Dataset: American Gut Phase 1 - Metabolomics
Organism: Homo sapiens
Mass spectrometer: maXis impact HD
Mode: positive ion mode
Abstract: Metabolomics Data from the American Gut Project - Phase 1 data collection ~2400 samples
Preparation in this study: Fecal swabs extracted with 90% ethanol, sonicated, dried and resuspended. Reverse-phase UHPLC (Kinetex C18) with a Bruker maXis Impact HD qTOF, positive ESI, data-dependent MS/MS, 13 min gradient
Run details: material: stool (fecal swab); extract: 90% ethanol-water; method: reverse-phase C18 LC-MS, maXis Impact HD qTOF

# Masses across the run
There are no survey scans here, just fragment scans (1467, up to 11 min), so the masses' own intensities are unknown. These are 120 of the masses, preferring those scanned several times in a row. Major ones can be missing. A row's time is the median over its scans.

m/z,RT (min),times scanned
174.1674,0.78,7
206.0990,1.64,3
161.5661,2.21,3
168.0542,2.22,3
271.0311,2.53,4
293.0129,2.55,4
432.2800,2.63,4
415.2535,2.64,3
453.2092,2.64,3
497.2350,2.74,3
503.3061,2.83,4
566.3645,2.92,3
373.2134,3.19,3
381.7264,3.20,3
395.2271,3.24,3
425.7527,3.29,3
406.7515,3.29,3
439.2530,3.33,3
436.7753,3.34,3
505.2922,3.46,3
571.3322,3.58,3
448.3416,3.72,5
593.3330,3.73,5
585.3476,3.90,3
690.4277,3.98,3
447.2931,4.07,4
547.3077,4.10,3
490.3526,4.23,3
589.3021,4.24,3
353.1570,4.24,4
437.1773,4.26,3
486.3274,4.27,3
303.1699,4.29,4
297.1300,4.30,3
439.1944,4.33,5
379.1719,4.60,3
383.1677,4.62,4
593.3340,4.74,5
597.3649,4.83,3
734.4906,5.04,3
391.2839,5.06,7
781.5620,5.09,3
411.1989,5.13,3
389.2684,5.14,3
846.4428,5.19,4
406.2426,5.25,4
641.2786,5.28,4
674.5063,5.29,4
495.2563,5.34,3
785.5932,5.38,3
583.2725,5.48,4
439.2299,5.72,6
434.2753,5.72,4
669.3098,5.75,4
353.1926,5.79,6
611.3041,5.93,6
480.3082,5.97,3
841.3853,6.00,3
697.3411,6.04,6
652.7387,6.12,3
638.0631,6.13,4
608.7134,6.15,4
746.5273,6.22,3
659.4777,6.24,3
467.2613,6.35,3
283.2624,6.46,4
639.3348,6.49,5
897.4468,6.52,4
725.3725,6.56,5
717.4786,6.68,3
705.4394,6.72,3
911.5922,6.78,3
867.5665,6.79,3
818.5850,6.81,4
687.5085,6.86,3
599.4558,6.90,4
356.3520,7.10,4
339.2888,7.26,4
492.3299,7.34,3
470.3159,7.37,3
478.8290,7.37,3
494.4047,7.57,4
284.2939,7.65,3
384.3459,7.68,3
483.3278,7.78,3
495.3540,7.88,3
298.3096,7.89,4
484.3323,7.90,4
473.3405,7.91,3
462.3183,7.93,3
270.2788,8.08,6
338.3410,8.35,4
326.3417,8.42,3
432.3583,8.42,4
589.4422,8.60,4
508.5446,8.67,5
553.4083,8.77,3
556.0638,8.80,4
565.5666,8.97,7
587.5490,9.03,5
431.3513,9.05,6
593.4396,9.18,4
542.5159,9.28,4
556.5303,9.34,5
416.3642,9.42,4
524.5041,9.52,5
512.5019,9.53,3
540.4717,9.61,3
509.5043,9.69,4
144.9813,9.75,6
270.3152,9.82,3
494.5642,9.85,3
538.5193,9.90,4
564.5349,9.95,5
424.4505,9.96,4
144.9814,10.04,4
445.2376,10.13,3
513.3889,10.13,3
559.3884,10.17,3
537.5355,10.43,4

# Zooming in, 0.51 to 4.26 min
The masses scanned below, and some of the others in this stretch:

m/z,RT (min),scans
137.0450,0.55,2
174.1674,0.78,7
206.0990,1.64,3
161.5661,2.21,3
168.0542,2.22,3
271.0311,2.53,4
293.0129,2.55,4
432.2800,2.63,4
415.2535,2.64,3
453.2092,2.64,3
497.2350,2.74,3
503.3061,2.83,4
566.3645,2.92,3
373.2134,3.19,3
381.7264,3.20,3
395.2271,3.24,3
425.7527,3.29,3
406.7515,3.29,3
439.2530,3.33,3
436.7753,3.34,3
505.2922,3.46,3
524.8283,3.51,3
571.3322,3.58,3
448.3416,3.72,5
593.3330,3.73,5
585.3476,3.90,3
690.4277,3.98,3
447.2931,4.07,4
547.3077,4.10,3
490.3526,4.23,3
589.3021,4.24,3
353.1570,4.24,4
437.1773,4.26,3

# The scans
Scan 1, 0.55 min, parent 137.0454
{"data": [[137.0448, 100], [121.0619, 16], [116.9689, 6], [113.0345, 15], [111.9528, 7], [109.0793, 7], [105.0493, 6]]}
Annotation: Tentative composition C4H9O5+. A better scan would help confirm this.

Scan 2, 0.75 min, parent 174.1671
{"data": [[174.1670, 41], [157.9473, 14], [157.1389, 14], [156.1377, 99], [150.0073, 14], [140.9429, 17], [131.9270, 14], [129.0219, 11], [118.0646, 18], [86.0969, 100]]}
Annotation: Unknown.

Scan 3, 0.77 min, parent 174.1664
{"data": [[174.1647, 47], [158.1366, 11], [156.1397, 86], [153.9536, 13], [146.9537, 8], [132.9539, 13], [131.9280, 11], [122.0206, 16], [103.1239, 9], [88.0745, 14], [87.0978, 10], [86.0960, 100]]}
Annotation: Unknown.

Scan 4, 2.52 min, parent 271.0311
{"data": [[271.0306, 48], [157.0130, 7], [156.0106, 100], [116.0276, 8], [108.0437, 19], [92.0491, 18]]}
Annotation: sulfamethizole, C9H10N4O2S2, [M+H]+, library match (level 2). SMILES c1(S(=O)(=O)Nc2nnc(C)s2)ccc(N)cc1.
Peak assignments:
- m/z 271.0306 precursor
- m/z 156.0106 C6H6NO2S+ (piece *S(=O)(=O)c1ccc(N)cc1)
- m/z 116.0276 C3H6N3S+
- m/z 108.0437 C6H6NO+
- m/z 92.0491 C6H6N+ (piece *c1ccc(N)cc1)

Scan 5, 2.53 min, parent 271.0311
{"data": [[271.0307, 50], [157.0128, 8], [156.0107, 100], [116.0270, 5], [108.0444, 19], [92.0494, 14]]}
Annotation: [M+H]+ of sulfamethizole (C9H10N4O2S2); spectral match. Cc1nnc(NS(=O)(=O)c2ccc(N)cc2)s1.
Peak assignments:
- m/z 271.0307 precursor
- m/z 156.0107 C6H6NO2S+ (piece *S(=O)(=O)c1ccc(N)cc1)
- m/z 116.0270 C3H6N3S+
- m/z 108.0444 C6H6NO+
- m/z 92.0494 C6H6N+ (piece *c1ccc(N)cc1)

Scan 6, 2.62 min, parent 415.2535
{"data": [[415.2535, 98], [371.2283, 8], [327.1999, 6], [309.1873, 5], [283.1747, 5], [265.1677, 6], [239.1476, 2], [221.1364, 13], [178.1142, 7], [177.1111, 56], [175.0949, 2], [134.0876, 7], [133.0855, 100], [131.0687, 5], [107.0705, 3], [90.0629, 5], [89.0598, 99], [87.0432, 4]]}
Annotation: C18H38O10, seen as [M+H]+. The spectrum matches Nonaethylene glycol, OCCOCCOCCOCCOCCOCCOCCOCCOCCO (MSI level 2).
Peak assignments:
- m/z 415.2535 precursor
- m/z 371.2283 C16H35O9+ loss of C2H4O
- m/z 327.1999 C14H31O8+ (piece *OCCOCCOCCOCCOCCOCCOCCO)
- m/z 283.1747 C12H27O7+ (piece *OCCOCCOCCOCCOCCOCCO)
- m/z 239.1476 C10H23O6+ (piece *OCCOCCOCCOCCOCCO)
- m/z 221.1364 C10H21O5+ (piece *CCOCCOCCOCCOCCO)
- m/z 177.1111 C8H17O4+ (piece *CCOCCOCCOCCO)
- m/z 175.0949 C8H15O4+
- m/z 133.0855 C6H13O3+ (piece *CCOCCOCCO)
- m/z 131.0687 C6H11O3+
- m/z 107.0705 C4H11O3+ (piece *OCCOCCO)
- m/z 89.0598 C4H9O2+ (piece *CCOCCO)
- m/z 87.0432 C4H7O2+

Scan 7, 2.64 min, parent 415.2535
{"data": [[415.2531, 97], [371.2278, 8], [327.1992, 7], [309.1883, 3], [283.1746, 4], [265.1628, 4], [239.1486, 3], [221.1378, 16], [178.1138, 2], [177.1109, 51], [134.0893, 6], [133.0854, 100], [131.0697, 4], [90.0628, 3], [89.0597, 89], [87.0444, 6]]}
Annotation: Neutral formula C18H38O10 ([M+H]+); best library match Nonaethylene glycol, SMILES OCCOCCOCCOCCOCCOCCOCCOCCOCCO.
Peak assignments:
- m/z 415.2531 precursor
- m/z 371.2278 C16H35O9+ loss of C2H4O
- m/z 327.1992 C14H31O8+ (piece *OCCOCCOCCOCCOCCOCCOCCO)
- m/z 309.1883 C14H29O7+ (piece *CCOCCOCCOCCOCCOCCOCCO)
- m/z 283.1746 C12H27O7+ (piece *OCCOCCOCCOCCOCCOCCO)
- m/z 265.1628 C12H25O6+ (piece *CCOCCOCCOCCOCCOCCO)
- m/z 239.1486 C10H23O6+ (piece *OCCOCCOCCOCCOCCO)
- m/z 221.1378 C10H21O5+ (piece *CCOCCOCCOCCOCCO)
- m/z 177.1109 C8H17O4+ (piece *CCOCCOCCOCCO)
- m/z 133.0854 C6H13O3+ (piece *CCOCCOCCO)
- m/z 131.0697 C6H11O3+
- m/z 89.0597 C4H9O2+ (piece *CCOCCO)
- m/z 87.0444 C4H7O2+

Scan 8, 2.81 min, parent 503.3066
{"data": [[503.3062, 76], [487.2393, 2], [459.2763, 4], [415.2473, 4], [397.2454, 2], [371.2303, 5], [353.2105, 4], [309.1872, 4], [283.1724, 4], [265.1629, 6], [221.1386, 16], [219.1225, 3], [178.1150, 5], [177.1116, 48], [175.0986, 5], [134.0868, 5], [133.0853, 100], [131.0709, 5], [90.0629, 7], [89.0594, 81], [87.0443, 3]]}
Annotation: undecaethylene glycol, C22H46O12, [M+H]+, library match (level 2). SMILES O(CCO)CCOCCOCCOCCOCCOCCOCCOCCOCCOCCO.
Peak assignments:
- m/z 503.3062 precursor
- m/z 283.1724 C12H27O7+ (piece *OCCOCCOCCOCCOCCOCCO)
- m/z 265.1629 C12H25O6+ (piece *CCOCCOCCOCCOCCOCCO)
- m/z 221.1386 C10H21O5+ (piece *CCOCCOCCOCCOCCO)
- m/z 177.1116 C8H17O4+ (piece *CCOCCOCCOCCO)
- m/z 133.0853 C6H13O3+ (piece *CCOCCOCCO)
- m/z 131.0709 C6H11O3+
- m/z 89.0594 C4H9O2+ (piece *CCOCCO)
- m/z 87.0443 C4H7O2+

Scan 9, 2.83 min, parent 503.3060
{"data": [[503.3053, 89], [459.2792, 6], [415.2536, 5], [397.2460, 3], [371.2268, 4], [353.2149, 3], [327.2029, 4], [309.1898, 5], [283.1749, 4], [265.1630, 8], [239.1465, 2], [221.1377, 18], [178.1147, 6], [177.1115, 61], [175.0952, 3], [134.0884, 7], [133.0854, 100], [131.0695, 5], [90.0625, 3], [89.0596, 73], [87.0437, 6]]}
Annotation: Putatively undecaethylene glycol (C22H46O12, [M+H]+): OCCOCCOCCOCCOCCOCCOCCOCCOCCOCCOCCO.
Peak assignments:
- m/z 503.3053 precursor
- m/z 327.2029 C14H31O8+ (piece *OCCOCCOCCOCCOCCOCCOCCO)
- m/z 283.1749 C12H27O7+ (piece *OCCOCCOCCOCCOCCOCCO)
- m/z 265.1630 C12H25O6+ (piece *CCOCCOCCOCCOCCOCCO)
- m/z 239.1465 C10H23O6+ (piece *OCCOCCOCCOCCOCCO)
- m/z 221.1377 C10H21O5+ (piece *CCOCCOCCOCCOCCO)
- m/z 177.1115 C8H17O4+ (piece *CCOCCOCCOCCO)
- m/z 175.0952 C8H15O4+
- m/z 133.0854 C6H13O3+ (piece *CCOCCOCCO)
- m/z 131.0695 C6H11O3+
- m/z 89.0596 C4H9O2+ (piece *CCOCCO)
- m/z 87.0437 C4H7O2+

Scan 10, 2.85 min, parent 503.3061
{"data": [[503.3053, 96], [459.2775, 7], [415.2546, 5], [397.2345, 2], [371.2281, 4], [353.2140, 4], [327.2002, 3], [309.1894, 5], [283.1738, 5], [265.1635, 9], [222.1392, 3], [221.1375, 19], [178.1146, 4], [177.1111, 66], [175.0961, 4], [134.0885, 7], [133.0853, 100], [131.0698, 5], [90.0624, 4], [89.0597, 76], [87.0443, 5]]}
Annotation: Putatively undecaethylene glycol (C22H46O12, [M+H]+): C(COCCOCCOCCOCCOCCOCCOCCO)OCCOCCOCCO.
Peak assignments:
- m/z 503.3053 precursor
- m/z 327.2002 C14H31O8+ (piece *OCCOCCOCCOCCOCCOCCOCCO)
- m/z 283.1738 C12H27O7+ (piece *OCCOCCOCCOCCOCCOCCO)
- m/z 265.1635 C12H25O6+ (piece *CCOCCOCCOCCOCCOCCO)
- m/z 221.1375 C10H21O5+ (piece *CCOCCOCCOCCOCCO)
- m/z 177.1111 C8H17O4+ (piece *CCOCCOCCOCCO)
- m/z 175.0961 C8H15O4+
- m/z 133.0853 C6H13O3+ (piece *CCOCCOCCO)
- m/z 131.0698 C6H11O3+
- m/z 89.0597 C4H9O2+ (piece *CCOCCO)
- m/z 87.0443 C4H7O2+

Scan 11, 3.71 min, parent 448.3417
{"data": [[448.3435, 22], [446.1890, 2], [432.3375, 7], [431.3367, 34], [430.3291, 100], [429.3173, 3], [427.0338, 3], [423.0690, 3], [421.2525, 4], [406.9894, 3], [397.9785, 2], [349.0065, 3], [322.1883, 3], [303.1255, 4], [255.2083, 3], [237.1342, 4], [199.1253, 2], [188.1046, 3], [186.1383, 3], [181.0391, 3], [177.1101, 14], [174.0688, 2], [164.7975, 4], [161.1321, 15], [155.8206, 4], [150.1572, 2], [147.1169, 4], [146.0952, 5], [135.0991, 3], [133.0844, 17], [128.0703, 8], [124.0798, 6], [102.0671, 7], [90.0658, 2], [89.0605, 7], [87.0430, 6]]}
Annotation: Ion formula C27H46NO4+; adduct and structure open.
Peak assignments:
- m/z 448.3435 precursor
- m/z 430.3291 C27H44NO3+ loss of H2O
- m/z 161.1321 C12H17+
- m/z 147.1169 C11H15+
- m/z 146.0952 C10H12N+
- m/z 128.0703 C6H10NO2+
- m/z 87.0430 C4H7O2+

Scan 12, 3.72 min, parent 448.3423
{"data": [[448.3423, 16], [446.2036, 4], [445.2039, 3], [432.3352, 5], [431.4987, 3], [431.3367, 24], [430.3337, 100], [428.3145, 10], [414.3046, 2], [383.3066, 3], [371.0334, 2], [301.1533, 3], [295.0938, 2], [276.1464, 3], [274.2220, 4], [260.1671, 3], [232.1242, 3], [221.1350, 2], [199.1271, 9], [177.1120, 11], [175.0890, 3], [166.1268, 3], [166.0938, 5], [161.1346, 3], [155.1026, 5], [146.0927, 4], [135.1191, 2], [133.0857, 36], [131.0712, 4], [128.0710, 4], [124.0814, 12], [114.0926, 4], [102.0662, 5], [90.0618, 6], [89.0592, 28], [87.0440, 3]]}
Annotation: Ion formula C27H46NO4+; adduct and structure open.
Peak assignments:
- m/z 448.3423 precursor
- m/z 430.3337 C27H44NO3+ loss of H2O
- m/z 131.0712 C6H11O3+

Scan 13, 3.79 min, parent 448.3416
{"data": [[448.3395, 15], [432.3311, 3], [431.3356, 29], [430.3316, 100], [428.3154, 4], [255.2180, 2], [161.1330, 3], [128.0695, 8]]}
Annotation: Ion formula C27H46NO4+; adduct and structure open. Likely class: Steroids and steroid derivatives.
Peak assignments:
- m/z 448.3395 precursor
- m/z 430.3316 C27H44NO3+ loss of H2O
- m/z 128.0695 C6H10NO2+

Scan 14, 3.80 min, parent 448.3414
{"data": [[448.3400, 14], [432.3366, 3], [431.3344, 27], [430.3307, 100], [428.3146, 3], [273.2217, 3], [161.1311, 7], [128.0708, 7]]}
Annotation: Ion formula C27H46NO4+; adduct and structure open.
Peak assignments:
- m/z 448.3400 precursor
- m/z 430.3307 C27H44NO3+ loss of H2O
- m/z 161.1311 C12H17+
- m/z 128.0708 C6H10NO2+

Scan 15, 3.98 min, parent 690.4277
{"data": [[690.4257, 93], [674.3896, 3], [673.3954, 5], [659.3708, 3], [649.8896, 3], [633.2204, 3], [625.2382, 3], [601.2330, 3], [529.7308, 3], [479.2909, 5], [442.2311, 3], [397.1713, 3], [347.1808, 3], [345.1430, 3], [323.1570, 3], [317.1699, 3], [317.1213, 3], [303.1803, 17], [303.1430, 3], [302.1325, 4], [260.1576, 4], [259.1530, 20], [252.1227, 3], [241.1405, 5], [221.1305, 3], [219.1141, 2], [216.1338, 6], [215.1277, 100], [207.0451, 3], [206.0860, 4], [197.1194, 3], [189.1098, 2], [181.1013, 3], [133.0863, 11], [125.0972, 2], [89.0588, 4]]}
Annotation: Likely formula C31H60O15 ([M+NH4]+, ion C31H64NO15+).
Peak assignments:
- m/z 690.4257 precursor
- m/z 673.3954 C31H61O15+ loss of NH3
- m/z 303.1803 C15H27O6+
- m/z 259.1530 C13H23O5+
- m/z 215.1277 C11H19O4+
- m/z 133.0863 C6H13O3+
Candidates for C31H60O15 [M+NH4]+, with the chance of each:
- O=C(O)CCCCCCCC(=O)OCCOCCOCCOCCOCCOCCOCCOCCOCCOCCOCCO (in silico) 20%
- something else 80%

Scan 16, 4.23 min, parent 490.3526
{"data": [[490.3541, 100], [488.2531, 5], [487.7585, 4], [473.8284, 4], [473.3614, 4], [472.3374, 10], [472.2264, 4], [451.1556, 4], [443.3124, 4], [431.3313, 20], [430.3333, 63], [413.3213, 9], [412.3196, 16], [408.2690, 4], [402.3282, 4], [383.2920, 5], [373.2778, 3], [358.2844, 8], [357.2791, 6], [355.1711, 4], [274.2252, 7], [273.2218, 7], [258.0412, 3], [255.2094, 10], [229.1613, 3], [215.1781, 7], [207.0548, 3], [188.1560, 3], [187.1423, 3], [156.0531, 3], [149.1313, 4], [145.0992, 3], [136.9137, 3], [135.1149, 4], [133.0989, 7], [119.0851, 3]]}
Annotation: Ion formula C29H48NO5+; adduct and structure open.
Peak assignments:
- m/z 490.3541 precursor
- m/z 472.3374 C29H46NO4+ loss of H2O
- m/z 443.3124 C28H43O4+ loss of CH5NO
- m/z 430.3333 C27H44NO3+ loss of C2H4O2
- m/z 412.3196 C27H42NO2+ loss of C2H6O3
- m/z 383.2920 C26H39O2+
- m/z 357.2791 C24H37O2+
- m/z 273.2218 C19H29O+
- m/z 255.2094 C19H27+
- m/z 215.1781 C16H23+
- m/z 149.1313 C11H17+
- m/z 119.0851 C9H11+

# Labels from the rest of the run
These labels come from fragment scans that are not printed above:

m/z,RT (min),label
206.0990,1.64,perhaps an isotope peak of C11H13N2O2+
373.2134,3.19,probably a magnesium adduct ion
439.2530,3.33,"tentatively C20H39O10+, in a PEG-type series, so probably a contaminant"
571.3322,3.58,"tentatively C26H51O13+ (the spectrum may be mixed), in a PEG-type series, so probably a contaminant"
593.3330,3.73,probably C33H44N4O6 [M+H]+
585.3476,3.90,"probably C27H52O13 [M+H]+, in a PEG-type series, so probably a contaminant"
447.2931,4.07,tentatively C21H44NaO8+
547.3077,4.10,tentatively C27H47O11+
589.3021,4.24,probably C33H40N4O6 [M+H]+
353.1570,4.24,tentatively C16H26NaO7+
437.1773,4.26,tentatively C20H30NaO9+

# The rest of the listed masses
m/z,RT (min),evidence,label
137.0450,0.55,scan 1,tentatively C4H9O5+
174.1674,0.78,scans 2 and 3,unknown
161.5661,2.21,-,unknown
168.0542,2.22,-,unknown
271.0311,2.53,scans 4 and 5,"putatively sulfamethizole, C9H10N4O2S2 [M+H]+, often an added standard"
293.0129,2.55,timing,"probably [M+Na]+ of the molecule that gives 271.0311 (putatively sulfamethizole), often an added standard"
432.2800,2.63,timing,"probably [M+NH4]+ of the molecule that gives 415.2535 (putatively Nonaethylene glycol), usually a lab contaminant"
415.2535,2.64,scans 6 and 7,"putatively Nonaethylene glycol, C18H38O10 [M+H]+, usually a lab contaminant"
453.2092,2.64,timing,"probably [M+K]+ of the molecule that gives 415.2535 (putatively Nonaethylene glycol), usually a lab contaminant"
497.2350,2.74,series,"probably an ethoxylated polymer, in a series 44.026 Da apart in neutral mass"
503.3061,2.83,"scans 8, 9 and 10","putatively undecaethylene glycol, C22H46O12 [M+H]+, usually a lab contaminant"
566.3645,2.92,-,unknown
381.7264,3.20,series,"probably an ethoxylated polymer, in a series 44.026 Da apart in neutral mass"
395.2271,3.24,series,"probably an ethoxylated polymer, in a series 44.026 Da apart in neutral mass"
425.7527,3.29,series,"probably an ethoxylated polymer, in a series 44.026 Da apart in neutral mass"
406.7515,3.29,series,"probably an ethoxylated polymer, in a series 44.026 Da apart in neutral mass"
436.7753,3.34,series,"probably an ethoxylated polymer, in a series 44.026 Da apart in neutral mass"
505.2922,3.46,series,"probably an ethoxylated polymer, in a series 44.026 Da apart in neutral mass"
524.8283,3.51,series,"probably an ethoxylated polymer, in a series 44.026 Da apart in neutral mass"
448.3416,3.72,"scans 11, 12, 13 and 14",C27H46NO4+
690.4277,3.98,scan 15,probably C31H60O15 [M+NH4]+
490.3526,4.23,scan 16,C29H48NO5+

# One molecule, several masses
- At 2.53 min, 2 masses probably come from one molecule, putatively sulfamethizole (C9H10N4O2S2), often an added standard: 271.0311 [M+H]+ and 293.0129 [M+Na]+.
- At 2.64 min, 3 masses probably come from one molecule, putatively Nonaethylene glycol (C18H38O10), usually a lab contaminant: 415.2535 [M+H]+, 432.2800 [M+NH4]+ and 453.2092 [M+K]+.